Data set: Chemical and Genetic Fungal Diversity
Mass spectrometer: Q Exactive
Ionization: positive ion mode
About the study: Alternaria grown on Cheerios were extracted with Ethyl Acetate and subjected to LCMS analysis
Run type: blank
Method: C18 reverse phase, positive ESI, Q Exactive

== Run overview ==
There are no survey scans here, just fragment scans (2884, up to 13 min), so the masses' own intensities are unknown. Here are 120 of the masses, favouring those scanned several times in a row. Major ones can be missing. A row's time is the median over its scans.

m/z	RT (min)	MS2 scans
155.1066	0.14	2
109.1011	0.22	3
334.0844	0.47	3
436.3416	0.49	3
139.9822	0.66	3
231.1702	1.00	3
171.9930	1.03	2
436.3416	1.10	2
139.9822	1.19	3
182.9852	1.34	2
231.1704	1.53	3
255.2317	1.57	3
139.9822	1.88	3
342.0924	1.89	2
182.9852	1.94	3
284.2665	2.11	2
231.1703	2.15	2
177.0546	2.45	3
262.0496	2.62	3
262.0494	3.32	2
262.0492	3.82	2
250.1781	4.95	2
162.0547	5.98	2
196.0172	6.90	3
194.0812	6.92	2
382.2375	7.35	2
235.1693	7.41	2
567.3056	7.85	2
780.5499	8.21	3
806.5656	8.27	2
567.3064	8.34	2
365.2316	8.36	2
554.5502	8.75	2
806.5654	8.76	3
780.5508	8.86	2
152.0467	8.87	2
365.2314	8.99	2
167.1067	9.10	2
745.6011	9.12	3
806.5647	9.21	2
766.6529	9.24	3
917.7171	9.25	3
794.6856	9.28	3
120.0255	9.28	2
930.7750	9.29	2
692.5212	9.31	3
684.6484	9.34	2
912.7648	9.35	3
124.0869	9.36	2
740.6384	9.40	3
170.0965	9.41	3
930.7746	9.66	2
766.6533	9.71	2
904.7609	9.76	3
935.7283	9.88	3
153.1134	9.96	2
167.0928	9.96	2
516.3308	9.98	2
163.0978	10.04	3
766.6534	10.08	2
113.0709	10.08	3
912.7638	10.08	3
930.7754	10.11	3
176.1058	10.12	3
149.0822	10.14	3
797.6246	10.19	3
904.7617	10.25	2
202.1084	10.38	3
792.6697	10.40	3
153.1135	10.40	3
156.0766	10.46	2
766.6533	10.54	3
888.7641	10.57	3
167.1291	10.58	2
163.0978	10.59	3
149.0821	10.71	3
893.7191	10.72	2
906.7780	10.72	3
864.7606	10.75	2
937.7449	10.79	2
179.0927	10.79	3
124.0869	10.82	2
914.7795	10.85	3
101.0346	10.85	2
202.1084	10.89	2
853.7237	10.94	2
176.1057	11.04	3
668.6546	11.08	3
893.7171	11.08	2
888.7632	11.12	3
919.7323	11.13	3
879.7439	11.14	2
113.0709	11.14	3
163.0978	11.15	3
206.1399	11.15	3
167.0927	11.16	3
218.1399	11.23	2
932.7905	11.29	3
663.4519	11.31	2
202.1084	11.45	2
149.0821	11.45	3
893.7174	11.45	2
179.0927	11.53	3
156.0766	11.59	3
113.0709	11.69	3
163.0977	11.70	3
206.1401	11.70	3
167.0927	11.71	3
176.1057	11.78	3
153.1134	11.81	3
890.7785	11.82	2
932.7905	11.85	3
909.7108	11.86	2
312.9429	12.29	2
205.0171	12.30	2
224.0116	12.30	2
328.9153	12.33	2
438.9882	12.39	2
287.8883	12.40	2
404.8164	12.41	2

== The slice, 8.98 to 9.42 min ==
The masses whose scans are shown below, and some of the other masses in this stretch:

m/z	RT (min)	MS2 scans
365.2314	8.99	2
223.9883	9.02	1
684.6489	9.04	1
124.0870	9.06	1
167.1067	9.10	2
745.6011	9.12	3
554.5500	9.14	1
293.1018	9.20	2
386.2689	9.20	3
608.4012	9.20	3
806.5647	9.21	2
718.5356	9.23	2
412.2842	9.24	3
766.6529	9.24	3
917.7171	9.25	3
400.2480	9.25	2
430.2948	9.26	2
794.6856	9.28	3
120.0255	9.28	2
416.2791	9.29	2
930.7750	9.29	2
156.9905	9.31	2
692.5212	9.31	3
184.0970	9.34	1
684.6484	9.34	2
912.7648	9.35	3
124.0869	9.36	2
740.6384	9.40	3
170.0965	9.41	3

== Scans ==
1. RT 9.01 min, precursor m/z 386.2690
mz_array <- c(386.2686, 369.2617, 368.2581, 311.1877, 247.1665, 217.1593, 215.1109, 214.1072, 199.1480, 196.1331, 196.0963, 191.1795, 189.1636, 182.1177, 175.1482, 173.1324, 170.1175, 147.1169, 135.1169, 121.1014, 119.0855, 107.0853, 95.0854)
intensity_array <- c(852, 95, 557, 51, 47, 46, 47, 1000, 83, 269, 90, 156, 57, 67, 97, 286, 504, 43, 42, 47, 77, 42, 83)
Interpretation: Ion C24H36NO3+, likely [M+H]+ of C24H35NO3; structure open.
Peak assignments:
  95.0854 C7H11+
  107.0853 C8H11+
  119.0855 C9H11+
  121.1014 C9H13+
  135.1169 C10H15+
  147.1169 C11H15+
  170.1175 C9H16NO2+
  173.1324 C13H17+
  175.1482 C13H19+
  182.1177 C10H16NO2+
  189.1636 C14H21+
  191.1795 C14H23+
  196.0963 C10H14NO3+
  196.1331 C11H18NO2+
  199.1480 C15H19+
  217.1593 C15H21O+
  368.2581 C24H34NO2+ (H2O lost)
  386.2686 C24H36NO3+ precursor

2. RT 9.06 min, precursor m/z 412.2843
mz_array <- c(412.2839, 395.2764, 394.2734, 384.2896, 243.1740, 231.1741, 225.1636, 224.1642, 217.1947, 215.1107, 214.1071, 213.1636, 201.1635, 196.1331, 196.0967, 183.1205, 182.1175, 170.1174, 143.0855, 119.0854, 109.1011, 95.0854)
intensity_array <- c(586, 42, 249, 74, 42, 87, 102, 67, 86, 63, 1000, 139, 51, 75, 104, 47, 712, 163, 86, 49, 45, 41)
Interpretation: Composition C26H38NO3+; not identified further. Likely class: Prenol lipids.
Peak assignments:
  95.0854 C7H11+
  109.1011 C8H13+
  119.0854 C9H11+
  143.0855 C11H11+
  170.1174 C9H16NO2+
  182.1175 C10H16NO2+
  196.0967 C10H14NO3+
  196.1331 C11H18NO2+
  201.1635 C15H21+
  213.1636 C16H21+
  217.1947 C16H25+
  224.1642 C13H22NO2+
  225.1636 C17H21+
  231.1741 C16H23O+
  243.1740 C17H23O+
  384.2896 C25H38NO2+ (CO lost)
  394.2734 C26H36NO2+ (H2O lost)
  412.2839 C26H38NO3+ precursor

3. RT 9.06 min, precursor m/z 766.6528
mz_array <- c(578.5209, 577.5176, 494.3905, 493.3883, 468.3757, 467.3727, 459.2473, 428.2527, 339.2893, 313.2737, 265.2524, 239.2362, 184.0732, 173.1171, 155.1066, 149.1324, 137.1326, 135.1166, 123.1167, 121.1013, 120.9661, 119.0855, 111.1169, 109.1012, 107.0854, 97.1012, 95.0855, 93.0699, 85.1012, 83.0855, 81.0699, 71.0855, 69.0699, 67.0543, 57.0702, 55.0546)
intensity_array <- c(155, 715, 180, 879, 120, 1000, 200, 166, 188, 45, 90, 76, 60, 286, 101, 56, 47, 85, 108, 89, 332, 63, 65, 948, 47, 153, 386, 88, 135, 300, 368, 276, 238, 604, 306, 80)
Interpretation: Best ion formula, uncertain: C46H88NO7+.
Peak assignments:
  55.0546 C4H7+
  57.0702 C4H9+
  67.0543 C5H7+
  69.0699 C5H9+
  71.0855 C5H11+
  81.0699 C6H9+
  83.0855 C6H11+
  85.1012 C6H13+
  93.0699 C7H9+
  95.0855 C7H11+
  97.1012 C7H13+
  107.0854 C8H11+
  109.1012 C8H13+
  111.1169 C8H15+
  119.0855 C9H11+
  121.1013 C9H13+
  123.1167 C9H15+
  135.1166 C10H15+
  137.1326 C10H17+
  149.1324 C11H17+
  155.1066 C9H15O2+
  173.1171 C9H17O3+
  239.2362 C16H31O+
  265.2524 C18H33O+
  313.2737 C19H37O3+
  339.2893 C21H39O3+
  467.3727 C28H51O5+
  493.3883 C30H53O5+
  577.5176 C37H69O4+

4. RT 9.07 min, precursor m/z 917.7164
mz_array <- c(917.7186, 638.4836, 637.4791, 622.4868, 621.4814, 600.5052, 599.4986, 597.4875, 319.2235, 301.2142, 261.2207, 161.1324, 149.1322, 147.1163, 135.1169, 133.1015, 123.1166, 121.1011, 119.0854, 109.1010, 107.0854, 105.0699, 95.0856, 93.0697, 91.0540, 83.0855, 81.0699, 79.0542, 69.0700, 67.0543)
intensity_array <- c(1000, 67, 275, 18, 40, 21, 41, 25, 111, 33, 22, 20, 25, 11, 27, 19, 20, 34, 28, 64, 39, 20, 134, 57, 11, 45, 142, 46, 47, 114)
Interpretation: Ion C57H98NaO7+, likely [M+Na]+ of C57H98O7; structure open.
Peak assignments:
  67.0543 C5H7+
  69.0700 C5H9+
  79.0542 C6H7+
  81.0699 C6H9+
  83.0855 C6H11+
  91.0540 C7H7+
  93.0697 C7H9+
  95.0856 C7H11+
  105.0699 C8H9+
  107.0854 C8H11+
  109.1010 C8H13+
  119.0854 C9H11+
  121.1011 C9H13+
  123.1166 C9H15+
  133.1015 C10H13+
  135.1169 C10H15+
  147.1163 C11H15+
  149.1322 C11H17+
  161.1324 C12H17+
  261.2207 C18H29O+
  301.2142 C18H30NaO2+
  319.2235 C18H32NaO3+
  597.4875 C39H65O4+
  599.4986 C37H68NaO4+
  637.4791 C39H66NaO5+
  917.7186 C57H98NaO7+ precursor

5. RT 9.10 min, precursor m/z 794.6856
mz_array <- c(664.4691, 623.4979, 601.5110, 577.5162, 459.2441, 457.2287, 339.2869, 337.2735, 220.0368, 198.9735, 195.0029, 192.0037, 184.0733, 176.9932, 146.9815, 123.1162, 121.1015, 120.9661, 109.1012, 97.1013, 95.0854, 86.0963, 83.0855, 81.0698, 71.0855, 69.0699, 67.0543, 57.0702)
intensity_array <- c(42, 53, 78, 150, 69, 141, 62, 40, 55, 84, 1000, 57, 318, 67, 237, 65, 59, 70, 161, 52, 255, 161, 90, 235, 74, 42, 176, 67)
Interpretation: Small ions: 123.1162 C9H15+, 121.1015 C9H13+, 109.1012 C8H13+, 97.1013 C7H13+, 95.0854 C7H11+, 86.0963 C5H12N+, 83.0855 C6H11+, 81.0698 C6H9+, 71.0855 C5H11+, 67.0543 C5H7+, 57.0702 C4H9+.

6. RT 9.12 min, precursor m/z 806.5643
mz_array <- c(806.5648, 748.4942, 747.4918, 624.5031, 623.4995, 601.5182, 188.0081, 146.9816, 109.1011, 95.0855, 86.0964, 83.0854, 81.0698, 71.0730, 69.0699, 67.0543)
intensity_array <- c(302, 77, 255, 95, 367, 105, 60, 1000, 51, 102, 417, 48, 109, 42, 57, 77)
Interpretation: Ion C44H82NNaO8P+, likely [M+Na]+ of C44H82NO8P; structure open. Likely class: Glycerophospholipids.
Peak assignments:
  67.0543 C5H7+
  69.0699 C5H9+
  81.0698 C6H9+
  83.0854 C6H11+
  86.0964 C5H12N+
  95.0855 C7H11+
  109.1011 C8H13+
  146.9816 C2H5NaO4P+
  188.0081 C4H8NNaO4P+
  747.4918 C41H73NaO8P+ (C3H9N lost)
  806.5648 C44H82NNaO8P+ precursor

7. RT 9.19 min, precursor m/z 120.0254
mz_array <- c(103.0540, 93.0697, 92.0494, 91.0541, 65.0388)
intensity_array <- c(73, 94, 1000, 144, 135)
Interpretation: No annotation.

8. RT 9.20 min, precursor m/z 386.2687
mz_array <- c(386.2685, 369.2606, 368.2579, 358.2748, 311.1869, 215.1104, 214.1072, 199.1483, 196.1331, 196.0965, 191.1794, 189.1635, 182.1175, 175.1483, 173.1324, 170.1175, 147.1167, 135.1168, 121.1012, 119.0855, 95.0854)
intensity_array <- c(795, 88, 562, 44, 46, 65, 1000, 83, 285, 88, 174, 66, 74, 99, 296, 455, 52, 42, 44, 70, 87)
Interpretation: Ion C24H36NO3+, likely [M+H]+ of C24H35NO3; structure open.
Peak assignments:
  95.0854 C7H11+
  119.0855 C9H11+
  121.1012 C9H13+
  135.1168 C10H15+
  147.1167 C11H15+
  170.1175 C9H16NO2+
  173.1324 C13H17+
  175.1483 C13H19+
  182.1175 C10H16NO2+
  189.1635 C14H21+
  191.1794 C14H23+
  196.0965 C10H14NO3+
  196.1331 C11H18NO2+
  199.1483 C15H19+
  358.2748 C23H36NO2+ (CO lost)
  368.2579 C24H34NO2+ (H2O lost)
  386.2685 C24H36NO3+ precursor

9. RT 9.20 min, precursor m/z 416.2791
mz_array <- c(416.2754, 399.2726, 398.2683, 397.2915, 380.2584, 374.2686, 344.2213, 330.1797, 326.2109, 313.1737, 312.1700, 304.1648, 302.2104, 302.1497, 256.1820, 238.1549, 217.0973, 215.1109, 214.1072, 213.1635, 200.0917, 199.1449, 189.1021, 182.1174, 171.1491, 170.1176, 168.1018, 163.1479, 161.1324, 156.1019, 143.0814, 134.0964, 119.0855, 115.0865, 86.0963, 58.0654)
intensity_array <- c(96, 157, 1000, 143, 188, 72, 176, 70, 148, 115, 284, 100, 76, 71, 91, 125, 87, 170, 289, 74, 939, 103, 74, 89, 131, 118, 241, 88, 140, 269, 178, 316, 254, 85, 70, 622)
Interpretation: Ion C25H38NO4+, likely [M+H]+ of C25H37NO4; structure open.
Peak assignments:
  58.0654 C3H8N+
  86.0963 C5H12N+
  119.0855 C9H11+
  134.0964 C9H12N+
  156.1019 C8H14NO2+
  161.1324 C12H17+
  163.1479 C12H19+
  168.1018 C9H14NO2+
  170.1176 C9H16NO2+
  182.1174 C10H16NO2+
  200.0917 C9H14NO4+
  213.1635 C16H21+
  214.1072 C10H16NO4+
  302.2104 C19H28NO2+
  326.2109 C21H28NO2+ (C4H10O2 lost)
  344.2213 C21H30NO3+ (C4H8O lost)
  374.2686 C23H36NO3+ (C2H2O lost)
  380.2584 C25H34NO2+ (2 H2O lost)
  398.2683 C25H36NO3+ (H2O lost)
  416.2754 C25H38NO4+ precursor
Structure candidates for C25H37NO4 [M+H]+, most likely first:
  CC1CC(C)C2C(C=CC(C3(C)OC3C)C2C(=O)C2=C(O)C(C(C)C)N(C)C2=O)C1 (27%)
  something else (73%)

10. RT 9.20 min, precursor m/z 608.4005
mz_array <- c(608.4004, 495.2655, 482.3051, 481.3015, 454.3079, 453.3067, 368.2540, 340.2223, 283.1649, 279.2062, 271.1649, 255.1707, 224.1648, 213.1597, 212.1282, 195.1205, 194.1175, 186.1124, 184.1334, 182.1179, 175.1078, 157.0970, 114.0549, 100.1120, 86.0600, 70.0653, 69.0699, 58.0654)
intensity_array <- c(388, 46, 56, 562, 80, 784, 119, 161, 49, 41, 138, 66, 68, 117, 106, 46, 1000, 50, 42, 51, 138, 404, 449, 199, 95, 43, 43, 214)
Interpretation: Ion C31H54N5O7+, likely [M+H]+ of C31H53N5O7; structure open. Likely class: Peptidomimetics.
Peak assignments:
  58.0654 C3H8N+
  69.0699 C5H9+
  70.0653 C4H8N+
  86.0600 C4H8NO+
  100.1120 C6H14N+
  114.0549 C5H8NO2+
  157.0970 C7H13N2O2+
  175.1078 C7H15N2O3+
  182.1179 C10H16NO2+
  184.1334 C10H18NO2+
  186.1124 C9H16NO3+
  194.1175 C11H16NO2+
  212.1282 C11H18NO3+
  213.1597 C11H21N2O2+
  224.1648 C13H22NO2+
  255.1707 C13H23N2O3+
  271.1649 C13H23N2O4+
  279.2062 C16H27N2O2+
  283.1649 C14H23N2O4+
  340.2223 C17H30N3O4+
  368.2540 C19H34N3O4+
  453.3067 C23H41N4O5+
  481.3015 C24H41N4O6+
  608.4004 C31H54N5O7+ precursor
Structure candidates for C31H53N5O7 [M+H]+, most likely first:
  CCC(C)C1NC(=O)C2CCCN2C(=O)C(C(C)CC)OC(=O)CCNC(=O)C(C)N(C)C(=O)C(C(C)CC)N(C)C1=O (7%)
  CCC(C)C1N=C(O)C2CCCN2C(=O)C(CC(C)C)OC(=O)CCN=C(O)C(C)N(C)C(=O)C(C(C)CC)N(C)C1=O (6%)
  something else (87%)

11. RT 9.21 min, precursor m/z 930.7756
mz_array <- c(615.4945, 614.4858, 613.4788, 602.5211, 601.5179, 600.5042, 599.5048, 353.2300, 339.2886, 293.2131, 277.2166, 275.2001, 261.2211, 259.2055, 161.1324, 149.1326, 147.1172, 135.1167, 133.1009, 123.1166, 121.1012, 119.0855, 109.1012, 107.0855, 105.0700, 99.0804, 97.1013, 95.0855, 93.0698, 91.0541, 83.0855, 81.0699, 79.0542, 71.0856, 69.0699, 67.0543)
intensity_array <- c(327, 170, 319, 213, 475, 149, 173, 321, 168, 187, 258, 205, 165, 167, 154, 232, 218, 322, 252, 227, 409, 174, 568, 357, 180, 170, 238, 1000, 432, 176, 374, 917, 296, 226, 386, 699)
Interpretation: Ion C57H104NO8+, likely [M+NH4]+ of C57H100O8; structure open.
Peak assignments:
  67.0543 C5H7+
  69.0699 C5H9+
  71.0856 C5H11+
  79.0542 C6H7+
  81.0699 C6H9+
  83.0855 C6H11+
  91.0541 C7H7+
  93.0698 C7H9+
  95.0855 C7H11+
  97.1013 C7H13+
  99.0804 C6H11O+
  105.0700 C8H9+
  107.0855 C8H11+
  109.1012 C8H13+
  119.0855 C9H11+
  121.1012 C9H13+
  123.1166 C9H15+
  133.1009 C10H13+
  135.1167 C10H15+
  147.1172 C11H15+
  149.1326 C11H17+
  161.1324 C12H17+
  259.2055 C18H27O+
  261.2211 C18H29O+
  275.2001 C18H27O2+
  277.2166 C18H29O2+
  293.2131 C21H27N+•
  339.2886 C21H39O3+
  599.5048 C39H67O4+
  601.5179 C39H69O4+

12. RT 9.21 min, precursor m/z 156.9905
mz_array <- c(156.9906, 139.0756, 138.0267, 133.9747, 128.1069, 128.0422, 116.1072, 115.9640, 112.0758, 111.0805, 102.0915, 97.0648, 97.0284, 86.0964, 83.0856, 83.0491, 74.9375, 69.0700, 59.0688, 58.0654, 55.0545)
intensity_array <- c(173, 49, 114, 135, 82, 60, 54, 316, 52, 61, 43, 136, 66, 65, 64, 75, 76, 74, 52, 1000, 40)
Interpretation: No annotation.

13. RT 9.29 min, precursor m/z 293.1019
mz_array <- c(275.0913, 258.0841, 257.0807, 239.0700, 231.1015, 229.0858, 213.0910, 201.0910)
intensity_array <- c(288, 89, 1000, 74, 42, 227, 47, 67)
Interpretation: Putatively Altenuene (C15H16O6, [M+H]+): COc1cc(O)c2c(c1)C1=CC(O)C(O)CC1(C)OC2=O.
Peak assignments:
  201.0910 C13H13O2+ (C2H4O4 lost)
  213.0910 C14H13O2+ (CH4O4 lost)
  229.0858 C14H13O3+ (CH2O2 + H2O lost)
  231.1015 C14H15O3+ (CH2O3 lost)
  239.0700 C15H11O3+ (3 H2O lost)
  257.0807 C15H13O4+ (2 H2O lost)
  275.0913 C15H15O5+ (H2O lost)

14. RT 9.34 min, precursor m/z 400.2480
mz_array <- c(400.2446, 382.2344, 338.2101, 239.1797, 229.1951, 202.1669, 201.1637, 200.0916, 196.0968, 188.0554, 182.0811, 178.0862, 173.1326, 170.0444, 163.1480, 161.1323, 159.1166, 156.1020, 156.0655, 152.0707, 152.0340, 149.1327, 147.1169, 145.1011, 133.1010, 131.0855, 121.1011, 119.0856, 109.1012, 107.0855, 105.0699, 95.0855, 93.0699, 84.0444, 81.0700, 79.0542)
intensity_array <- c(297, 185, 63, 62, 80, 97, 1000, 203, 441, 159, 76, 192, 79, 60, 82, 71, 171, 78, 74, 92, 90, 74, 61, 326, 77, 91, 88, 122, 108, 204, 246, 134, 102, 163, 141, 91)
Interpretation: Tentative: Altersetin (C24H33NO4, [M+H]+), CC=CC=CC1C=CC2CC(C)CCC2C1(C)C(O)=C1C(=O)C(C(C)O)N=C1O, or a close isomer. Could also be CC=CC=CC1C=CC2CC(C)CCC2C1(C)C(=O)c1c(O)[nH]c(C(C)O)c1O.
Peak assignments:
  79.0542 C6H7+
  81.0700 C6H9+
  84.0444 C4H6NO+
  93.0699 C7H9+
  95.0855 C7H11+
  105.0699 C8H9+
  107.0855 C8H11+
  109.1012 C8H13+
  119.0856 C9H11+
  121.1011 C9H13+
  131.0855 C10H11+
  133.1010 C10H13+
  145.1011 C11H13+
  147.1169 C11H15+
  152.0340 C7H6NO3+
  152.0707 C8H10NO2+
  156.0655 C7H10NO3+
  159.1166 C12H15+
  161.1323 C12H17+
  163.1480 C12H19+
  170.0444 C7H8NO4+
  173.1326 C13H17+
  178.0862 C10H12NO2+
  182.0811 C9H12NO3+
  196.0968 C10H14NO3+
  201.1637 C15H21+
  338.2101 C22H28NO2+ (C2H6O2 lost)
  400.2446 C24H34NO4+ precursor

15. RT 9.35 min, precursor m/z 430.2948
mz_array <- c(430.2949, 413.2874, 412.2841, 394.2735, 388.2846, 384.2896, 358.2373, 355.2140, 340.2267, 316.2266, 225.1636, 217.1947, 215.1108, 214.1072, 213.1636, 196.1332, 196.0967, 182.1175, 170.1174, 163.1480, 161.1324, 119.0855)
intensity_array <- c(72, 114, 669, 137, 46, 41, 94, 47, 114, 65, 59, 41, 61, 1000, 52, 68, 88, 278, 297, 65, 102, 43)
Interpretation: Level 2: C26H39NO4 | [M+H]+ | CCC(C)c1c(O)c(C(=O)C2C3C(C)CC(C)CC3C=CC2C2(C)OC2C)c(O)n1C.
Peak assignments:
  119.0855 C9H11+
  161.1324 C12H17+
  163.1480 C12H19+
  170.1174 C9H16NO2+
  182.1175 C10H16NO2+
  196.0967 C10H14NO3+
  196.1332 C11H18NO2+
  213.1636 C16H21+
  214.1072 C10H16NO4+
  217.1947 C16H25+
  225.1636 C17H21+
  316.2266 C20H30NO2+
  340.2267 C22H30NO2+ (C4H10O2 lost)
  358.2373 C22H32NO3+ (C4H8O lost)
  384.2896 C25H38NO2+ (CH2O2 lost)
  388.2846 C24H38NO3+ (C2H2O lost)
  394.2735 C26H36NO2+ (2 H2O lost)
  412.2841 C26H38NO3+ (H2O lost)
  430.2949 C26H40NO4+ precursor

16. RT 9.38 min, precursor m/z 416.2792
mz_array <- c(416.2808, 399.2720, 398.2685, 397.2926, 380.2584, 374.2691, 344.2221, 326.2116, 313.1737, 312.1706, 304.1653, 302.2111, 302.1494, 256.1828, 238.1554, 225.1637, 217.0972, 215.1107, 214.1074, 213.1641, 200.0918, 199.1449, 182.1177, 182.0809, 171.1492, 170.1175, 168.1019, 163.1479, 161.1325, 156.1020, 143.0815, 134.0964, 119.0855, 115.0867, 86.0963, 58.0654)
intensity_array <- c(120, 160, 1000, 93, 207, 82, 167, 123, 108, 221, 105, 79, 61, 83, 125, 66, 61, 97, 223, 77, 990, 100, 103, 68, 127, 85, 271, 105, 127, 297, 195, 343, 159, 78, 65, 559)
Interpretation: Ion C25H38NO4+, likely [M+H]+ of C25H37NO4; structure open.
Peak assignments:
  58.0654 C3H8N+
  86.0963 C5H12N+
  119.0855 C9H11+
  134.0964 C9H12N+
  156.1020 C8H14NO2+
  161.1325 C12H17+
  163.1479 C12H19+
  168.1019 C9H14NO2+
  170.1175 C9H16NO2+
  182.0809 C9H12NO3+
  182.1177 C10H16NO2+
  200.0918 C9H14NO4+
  213.1641 C16H21+
  214.1074 C10H16NO4+
  225.1637 C17H21+
  238.1554 C14H22O3+•
  302.2111 C19H28NO2+
  326.2116 C21H28NO2+ (C4H10O2 lost)
  344.2221 C21H30NO3+ (C4H8O lost)
  374.2691 C23H36NO3+ (C2H2O lost)
  380.2584 C25H34NO2+ (2 H2O lost)
  398.2685 C25H36NO3+ (H2O lost)
  416.2808 C25H38NO4+ precursor
Structure candidates for C25H37NO4 [M+H]+, most likely first:
  CC1CC(C)C2C(C=CC(C3(C)OC3C)C2C(=O)C2=C(O)C(C(C)C)N(C)C2=O)C1 (27%)
  something else (73%)

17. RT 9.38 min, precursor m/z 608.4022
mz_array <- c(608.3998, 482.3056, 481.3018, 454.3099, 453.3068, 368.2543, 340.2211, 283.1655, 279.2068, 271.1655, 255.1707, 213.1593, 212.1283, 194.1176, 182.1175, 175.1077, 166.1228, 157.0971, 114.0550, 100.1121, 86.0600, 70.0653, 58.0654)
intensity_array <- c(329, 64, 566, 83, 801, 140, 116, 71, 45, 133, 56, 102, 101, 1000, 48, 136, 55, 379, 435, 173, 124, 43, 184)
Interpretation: Ion C31H54N5O7+, likely [M+H]+ of C31H53N5O7; structure open. Likely class: Peptidomimetics.
Peak assignments:
  58.0654 C3H8N+
  70.0653 C4H8N+
  86.0600 C4H8NO+
  100.1121 C6H14N+
  114.0550 C5H8NO2+
  157.0971 C7H13N2O2+
  166.1228 C10H16NO+
  175.1077 C7H15N2O3+
  182.1175 C10H16NO2+
  194.1176 C11H16NO2+
  212.1283 C11H18NO3+
  213.1593 C11H21N2O2+
  255.1707 C13H23N2O3+
  271.1655 C13H23N2O4+
  279.2068 C16H27N2O2+
  283.1655 C14H23N2O4+
  368.2543 C19H34N3O4+
  453.3068 C23H41N4O5+
  481.3018 C24H41N4O6+
  608.3998 C31H54N5O7+ precursor
Structure candidates for C31H53N5O7 [M+H]+, most likely first:
  CCC(C)C1NC(=O)C2CCCN2C(=O)C(C(C)CC)OC(=O)CCNC(=O)C(C)N(C)C(=O)C(C(C)CC)N(C)C1=O (7%)
  CCC(C)C1N=C(O)C2CCCN2C(=O)C(CC(C)C)OC(=O)CCN=C(O)C(C)N(C)C(=O)C(C(C)CC)N(C)C1=O (6%)
  something else (87%)

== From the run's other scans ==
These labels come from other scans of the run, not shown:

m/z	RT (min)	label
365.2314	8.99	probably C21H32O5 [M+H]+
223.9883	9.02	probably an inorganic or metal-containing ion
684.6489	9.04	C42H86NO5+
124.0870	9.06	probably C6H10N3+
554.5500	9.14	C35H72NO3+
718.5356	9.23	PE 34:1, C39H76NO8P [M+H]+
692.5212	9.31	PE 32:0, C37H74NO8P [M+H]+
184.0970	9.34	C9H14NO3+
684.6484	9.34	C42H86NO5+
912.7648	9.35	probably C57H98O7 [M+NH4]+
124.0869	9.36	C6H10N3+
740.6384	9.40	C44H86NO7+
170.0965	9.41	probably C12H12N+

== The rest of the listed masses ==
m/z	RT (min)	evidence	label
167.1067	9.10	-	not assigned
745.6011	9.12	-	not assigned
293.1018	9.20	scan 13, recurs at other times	putatively Altenuene, C15H16O6 [M+H]+ (perhaps background, or a peak's tail)
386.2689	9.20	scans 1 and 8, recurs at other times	probably C24H35NO3 [M+H]+ (perhaps background, or a peak's tail)
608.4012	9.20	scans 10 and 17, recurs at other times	probably C31H53N5O7 [M+H]+ (perhaps background, or a peak's tail)
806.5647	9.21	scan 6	probably C44H82NO8P [M+Na]+
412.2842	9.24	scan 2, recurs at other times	C26H38NO3+ (perhaps background, or a peak's tail)
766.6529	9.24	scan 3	tentatively C46H88NO7+
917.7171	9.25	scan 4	probably C57H98O7 [M+Na]+
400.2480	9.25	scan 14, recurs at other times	tentatively Altersetin or an isomer, C24H33NO4 [M+H]+ (perhaps background, or a peak's tail)
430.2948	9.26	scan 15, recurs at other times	putatively CCC(C)c1c(O)c(C(=O)C2C3C(C)CC(C)CC3C=CC2C2(C)OC2C)c(O)n1C, C26H39NO4 [M+H]+ (perhaps background, or a peak's tail)
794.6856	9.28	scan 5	not assigned
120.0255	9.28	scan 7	not assigned
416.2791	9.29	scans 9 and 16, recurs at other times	probably C25H37NO4 [M+H]+ (perhaps background, or a peak's tail)
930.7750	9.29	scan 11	probably C57H100O8 [M+NH4]+
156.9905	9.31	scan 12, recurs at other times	not assigned (perhaps background, or a peak's tail)